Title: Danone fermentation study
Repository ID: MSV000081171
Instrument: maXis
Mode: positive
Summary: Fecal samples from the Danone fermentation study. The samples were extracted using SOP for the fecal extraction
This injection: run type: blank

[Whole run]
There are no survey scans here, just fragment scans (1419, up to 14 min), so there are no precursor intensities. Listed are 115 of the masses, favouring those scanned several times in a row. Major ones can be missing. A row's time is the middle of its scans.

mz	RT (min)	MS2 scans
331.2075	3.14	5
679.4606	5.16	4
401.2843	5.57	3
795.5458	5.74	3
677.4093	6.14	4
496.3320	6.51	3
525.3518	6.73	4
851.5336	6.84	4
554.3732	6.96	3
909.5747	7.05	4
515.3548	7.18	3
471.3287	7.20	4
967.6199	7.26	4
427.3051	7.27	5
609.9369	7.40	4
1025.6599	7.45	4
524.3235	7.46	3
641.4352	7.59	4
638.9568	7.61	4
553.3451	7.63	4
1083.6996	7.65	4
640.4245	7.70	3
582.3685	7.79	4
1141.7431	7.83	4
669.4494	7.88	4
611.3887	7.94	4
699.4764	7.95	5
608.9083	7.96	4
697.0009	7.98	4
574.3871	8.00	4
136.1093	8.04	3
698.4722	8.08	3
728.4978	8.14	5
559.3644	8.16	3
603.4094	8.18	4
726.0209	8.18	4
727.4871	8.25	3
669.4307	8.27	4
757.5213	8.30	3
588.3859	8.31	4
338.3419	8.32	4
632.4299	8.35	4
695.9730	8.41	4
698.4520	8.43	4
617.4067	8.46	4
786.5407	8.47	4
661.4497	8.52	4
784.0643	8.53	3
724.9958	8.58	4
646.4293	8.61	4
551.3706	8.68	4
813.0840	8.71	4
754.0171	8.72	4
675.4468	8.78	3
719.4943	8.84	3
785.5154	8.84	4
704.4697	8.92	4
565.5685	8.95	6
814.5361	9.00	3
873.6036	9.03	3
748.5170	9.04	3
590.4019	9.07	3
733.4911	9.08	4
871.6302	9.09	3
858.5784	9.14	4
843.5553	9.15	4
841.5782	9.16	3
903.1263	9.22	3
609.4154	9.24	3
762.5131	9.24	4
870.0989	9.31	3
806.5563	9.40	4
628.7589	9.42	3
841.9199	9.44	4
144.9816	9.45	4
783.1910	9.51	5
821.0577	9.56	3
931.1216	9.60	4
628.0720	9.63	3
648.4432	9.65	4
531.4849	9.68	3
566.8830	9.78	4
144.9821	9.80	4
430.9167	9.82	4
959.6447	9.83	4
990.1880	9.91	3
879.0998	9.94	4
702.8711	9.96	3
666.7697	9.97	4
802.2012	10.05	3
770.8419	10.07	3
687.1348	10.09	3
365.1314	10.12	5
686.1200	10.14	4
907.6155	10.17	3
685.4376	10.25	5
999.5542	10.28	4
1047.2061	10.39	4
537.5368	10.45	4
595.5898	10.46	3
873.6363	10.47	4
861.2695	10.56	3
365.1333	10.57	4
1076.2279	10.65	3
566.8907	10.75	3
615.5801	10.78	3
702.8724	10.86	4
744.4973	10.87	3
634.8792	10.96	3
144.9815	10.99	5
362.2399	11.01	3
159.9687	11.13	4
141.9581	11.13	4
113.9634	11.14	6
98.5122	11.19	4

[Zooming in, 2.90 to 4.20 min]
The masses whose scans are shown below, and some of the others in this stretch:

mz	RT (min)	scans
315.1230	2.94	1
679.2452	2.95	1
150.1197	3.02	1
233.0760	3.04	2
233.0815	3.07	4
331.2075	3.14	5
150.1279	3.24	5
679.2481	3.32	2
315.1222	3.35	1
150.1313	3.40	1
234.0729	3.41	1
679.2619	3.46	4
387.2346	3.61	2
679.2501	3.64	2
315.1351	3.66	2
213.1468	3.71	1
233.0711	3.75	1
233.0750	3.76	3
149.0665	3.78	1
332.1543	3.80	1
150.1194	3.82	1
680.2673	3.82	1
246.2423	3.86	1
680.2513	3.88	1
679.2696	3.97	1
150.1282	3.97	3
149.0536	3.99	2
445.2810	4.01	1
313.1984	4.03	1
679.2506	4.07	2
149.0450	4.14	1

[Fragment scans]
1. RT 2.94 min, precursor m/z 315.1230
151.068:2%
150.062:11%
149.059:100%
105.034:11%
Likely Diethylene glycol dibenzoate, O=C(OCCOCCOC(=O)c1ccccc1)c1ccccc1 (C18H18O5, [M+H]+). A better scan would help confirm this. Estimated probability 0.83.
Peaks:
m/z 105.034 C7H5O+ benzoyl
m/z 149.059 C9H9O2+ (*CCOC(=O)c1ccccc1)
Structure candidates for C18H18O5 [M+H]+, most likely first:
Diethylene glycol dibenzoate, O=C(OCCOCCOC(=O)c1ccccc1)c1ccccc1, p=0.83
not listed, p=0.17

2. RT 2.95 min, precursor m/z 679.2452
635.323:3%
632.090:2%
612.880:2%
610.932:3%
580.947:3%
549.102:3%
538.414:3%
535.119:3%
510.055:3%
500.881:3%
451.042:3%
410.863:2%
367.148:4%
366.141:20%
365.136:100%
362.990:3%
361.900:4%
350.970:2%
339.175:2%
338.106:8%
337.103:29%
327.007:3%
Tentative composition C35H35N8O5S+. A better scan would help confirm this. Estimated probability 0.73.
Structure candidates for C35H34N8O5S [M+H]+, most likely first:
[C-]#[N+]C(=Cc1cc2c(s1)-c1ccc(N(C)CCOC(=O)NCc3ccc(COc4nc(N)nc5nc[nH]c45)cc3)cc1C2(C)C)C(=O)OC, p=0.13
COC(=O)C(C#N)=Cc1cc2c(s1)-c1ccc(N(C)CCOC(=O)NCc3ccc(COc4nc(N)nc5nc[nH]c45)cc3)cc1C2(C)C, p=0.07
not listed, p=0.80

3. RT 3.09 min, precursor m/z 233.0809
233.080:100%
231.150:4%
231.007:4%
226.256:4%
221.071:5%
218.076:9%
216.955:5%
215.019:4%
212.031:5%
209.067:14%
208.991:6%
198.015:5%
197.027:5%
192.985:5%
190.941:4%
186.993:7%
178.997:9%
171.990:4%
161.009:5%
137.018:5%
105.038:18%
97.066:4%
Tentative composition C13H13O4+. A better scan would help confirm this.

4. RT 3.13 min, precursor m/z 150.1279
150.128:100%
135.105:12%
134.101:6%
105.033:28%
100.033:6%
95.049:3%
Composition C10H16N+; not identified further.

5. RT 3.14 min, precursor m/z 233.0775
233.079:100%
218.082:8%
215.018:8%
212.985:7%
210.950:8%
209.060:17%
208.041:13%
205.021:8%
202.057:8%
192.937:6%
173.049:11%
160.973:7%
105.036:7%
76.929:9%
Composition C11H14NaO4+; not identified further. Another ion of the same compound would help confirm this.

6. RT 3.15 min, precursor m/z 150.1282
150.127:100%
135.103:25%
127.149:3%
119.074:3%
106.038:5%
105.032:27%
Tentative composition C10H16N+. A better scan would help confirm this.

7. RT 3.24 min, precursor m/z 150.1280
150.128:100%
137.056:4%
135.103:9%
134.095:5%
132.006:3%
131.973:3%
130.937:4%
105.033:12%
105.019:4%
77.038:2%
Composition C10H16N+; not identified further.

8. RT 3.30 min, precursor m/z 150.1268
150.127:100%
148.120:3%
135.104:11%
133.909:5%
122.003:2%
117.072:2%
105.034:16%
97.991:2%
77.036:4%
Composition C10H16N+; not identified further. A better scan would help confirm this.

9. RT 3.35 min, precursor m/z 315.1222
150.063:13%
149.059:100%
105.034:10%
[M+H]+ of C18H18O5; best candidate, uncertain: Diethylene glycol dibenzoate, O=C(OCCOCCOC(=O)c1ccccc1)c1ccccc1. Estimated probability 0.62.
Peaks:
m/z 105.034 C7H5O+
m/z 149.059 C9H9O2+
Structure candidates for C18H18O5 [M+H]+, most likely first:
Diethylene glycol dibenzoate, O=C(OCCOCCOC(=O)c1ccccc1)c1ccccc1, p=0.62
not listed, p=0.38

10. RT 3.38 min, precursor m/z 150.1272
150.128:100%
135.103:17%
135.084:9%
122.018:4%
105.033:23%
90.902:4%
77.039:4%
Tentative composition C10H16N+. A better scan would help confirm this.

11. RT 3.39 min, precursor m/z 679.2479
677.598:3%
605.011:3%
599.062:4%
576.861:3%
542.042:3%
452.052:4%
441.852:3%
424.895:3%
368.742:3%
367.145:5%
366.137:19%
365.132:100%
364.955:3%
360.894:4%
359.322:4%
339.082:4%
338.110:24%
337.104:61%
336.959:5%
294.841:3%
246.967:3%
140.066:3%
Tentative composition C35H35N8O5S+. A better scan would help confirm this. Estimated probability 0.71.
Structure candidates for C35H34N8O5S [M+H]+, most likely first:
[C-]#[N+]C(=Cc1cc2c(s1)-c1ccc(N(C)CCOC(=O)NCc3ccc(COc4nc(N)nc5nc[nH]c45)cc3)cc1C2(C)C)C(=O)OC, p=0.22
COC(=O)C(C#N)=Cc1cc2c(s1)-c1ccc(N(C)CCOC(=O)NCc3ccc(COc4nc(N)nc5nc[nH]c45)cc3)cc1C2(C)C, p=0.10
not listed, p=0.68

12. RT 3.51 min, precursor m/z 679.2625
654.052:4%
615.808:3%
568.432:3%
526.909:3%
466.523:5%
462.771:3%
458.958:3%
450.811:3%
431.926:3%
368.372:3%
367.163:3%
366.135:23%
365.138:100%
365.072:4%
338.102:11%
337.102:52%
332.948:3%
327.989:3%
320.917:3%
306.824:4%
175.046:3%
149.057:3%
Tentative formulas, best first: C37H40N2NaO9+, score 0.13. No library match.

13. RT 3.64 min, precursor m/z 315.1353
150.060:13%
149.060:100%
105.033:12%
Tentative formulas, best first: C15H24O5P+, score 0.46. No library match.

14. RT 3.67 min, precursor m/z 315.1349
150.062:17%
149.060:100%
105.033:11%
Tentative formulas, best first: C17H19N2O4+, score 0.36. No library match.

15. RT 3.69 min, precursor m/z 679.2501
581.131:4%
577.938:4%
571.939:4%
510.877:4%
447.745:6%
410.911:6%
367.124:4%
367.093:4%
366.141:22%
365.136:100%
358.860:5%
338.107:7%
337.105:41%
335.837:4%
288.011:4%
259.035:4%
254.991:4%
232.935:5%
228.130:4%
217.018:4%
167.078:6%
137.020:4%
Tentative formulas, best first: C35H39N2O12+, score 0.10. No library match.

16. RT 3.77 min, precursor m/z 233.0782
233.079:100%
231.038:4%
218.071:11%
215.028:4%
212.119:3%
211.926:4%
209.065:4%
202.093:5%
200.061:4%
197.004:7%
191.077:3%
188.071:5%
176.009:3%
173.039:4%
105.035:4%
Composition C11H14NaO4+; not identified further. Another ion of the same compound would help confirm this.

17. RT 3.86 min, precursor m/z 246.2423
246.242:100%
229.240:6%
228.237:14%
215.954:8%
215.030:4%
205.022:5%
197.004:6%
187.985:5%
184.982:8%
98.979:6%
Composition C14H32NO2+; not identified further. A better scan would help confirm this.

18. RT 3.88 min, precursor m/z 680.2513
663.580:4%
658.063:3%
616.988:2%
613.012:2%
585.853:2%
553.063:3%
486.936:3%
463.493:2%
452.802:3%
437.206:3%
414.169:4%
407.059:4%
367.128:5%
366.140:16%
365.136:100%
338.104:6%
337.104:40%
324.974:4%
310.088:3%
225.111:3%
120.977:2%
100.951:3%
Tentative formulas, best first: C30H43NNaO15+, score 0.09. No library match.

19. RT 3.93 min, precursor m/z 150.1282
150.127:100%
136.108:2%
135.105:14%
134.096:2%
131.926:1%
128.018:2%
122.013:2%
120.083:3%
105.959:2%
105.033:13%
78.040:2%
Composition C10H16N+; not identified further. A better scan would help confirm this.

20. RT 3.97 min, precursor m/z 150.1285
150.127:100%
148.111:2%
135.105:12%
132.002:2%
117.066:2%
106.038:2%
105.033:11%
Tentative composition C10H16N+.

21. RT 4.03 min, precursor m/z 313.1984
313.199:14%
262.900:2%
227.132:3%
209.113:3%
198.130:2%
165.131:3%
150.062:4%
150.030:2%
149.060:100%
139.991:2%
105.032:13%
Formula: undetermined. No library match.

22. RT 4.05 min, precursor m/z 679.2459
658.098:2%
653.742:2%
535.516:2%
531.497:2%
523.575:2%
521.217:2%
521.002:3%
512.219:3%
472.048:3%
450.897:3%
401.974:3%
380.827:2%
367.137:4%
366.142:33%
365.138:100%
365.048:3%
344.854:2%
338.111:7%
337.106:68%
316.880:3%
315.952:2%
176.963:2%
Tentative composition C35H35N8O5S+. A better scan would help confirm this. Estimated probability 0.66.
Peaks:
m/z 367.137 C22H23O3S+
Structure candidates for C35H34N8O5S [M+H]+, most likely first:
[C-]#[N+]C(=Cc1cc2c(s1)-c1ccc(N(C)CCOC(=O)NCc3ccc(COc4nc(N)nc5nc[nH]c45)cc3)cc1C2(C)C)C(=O)OC, p=0.13
COC(=O)C(C#N)=Cc1cc2c(s1)-c1ccc(N(C)CCOC(=O)NCc3ccc(COc4nc(N)nc5nc[nH]c45)cc3)cc1C2(C)C, p=0.06
not listed, p=0.81

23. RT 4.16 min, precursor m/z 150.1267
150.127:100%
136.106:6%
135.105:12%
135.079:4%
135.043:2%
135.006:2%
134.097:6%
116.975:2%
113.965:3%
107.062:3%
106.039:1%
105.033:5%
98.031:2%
Tentative composition C10H16N+. A better scan would help confirm this.

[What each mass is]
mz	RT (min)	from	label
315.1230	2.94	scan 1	likely Diethylene glycol dibenzoate, C18H18O5 [M+H]+, usually a lab contaminant
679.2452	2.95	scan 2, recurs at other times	tentatively C35H35N8O5S+ (perhaps background, or a peak's tail)
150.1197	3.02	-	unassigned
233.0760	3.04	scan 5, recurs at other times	probably C11H14NaO4+ (perhaps background, or a peak's tail)
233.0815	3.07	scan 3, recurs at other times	tentatively C13H13O4+ (perhaps background, or a peak's tail)
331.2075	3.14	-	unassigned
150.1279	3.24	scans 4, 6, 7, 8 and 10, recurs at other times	probably C10H16N+ (perhaps background, or a peak's tail)
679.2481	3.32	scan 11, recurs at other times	tentatively C35H35N8O5S+ (perhaps background, or a peak's tail)
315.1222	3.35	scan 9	tentatively Diethylene glycol dibenzoate, C18H18O5 [M+H]+, usually a lab contaminant
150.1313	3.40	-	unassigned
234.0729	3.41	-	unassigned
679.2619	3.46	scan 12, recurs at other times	unassigned (perhaps background, or a peak's tail)
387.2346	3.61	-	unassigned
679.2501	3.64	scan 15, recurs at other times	unassigned (perhaps background, or a peak's tail)
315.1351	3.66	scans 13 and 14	unassigned
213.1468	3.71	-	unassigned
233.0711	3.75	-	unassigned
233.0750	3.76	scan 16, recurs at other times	probably C11H14NaO4+ (perhaps background, or a peak's tail)
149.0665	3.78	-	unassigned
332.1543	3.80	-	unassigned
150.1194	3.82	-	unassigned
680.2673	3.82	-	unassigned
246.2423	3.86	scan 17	probably C14H32NO2+
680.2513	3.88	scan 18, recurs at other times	unassigned (perhaps background, or a peak's tail)
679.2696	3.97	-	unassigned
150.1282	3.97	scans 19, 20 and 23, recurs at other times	probably C10H16N+ (perhaps background, or a peak's tail)
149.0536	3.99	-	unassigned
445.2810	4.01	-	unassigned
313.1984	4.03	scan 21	unassigned
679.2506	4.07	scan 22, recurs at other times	tentatively C35H35N8O5S+ (perhaps background, or a peak's tail)
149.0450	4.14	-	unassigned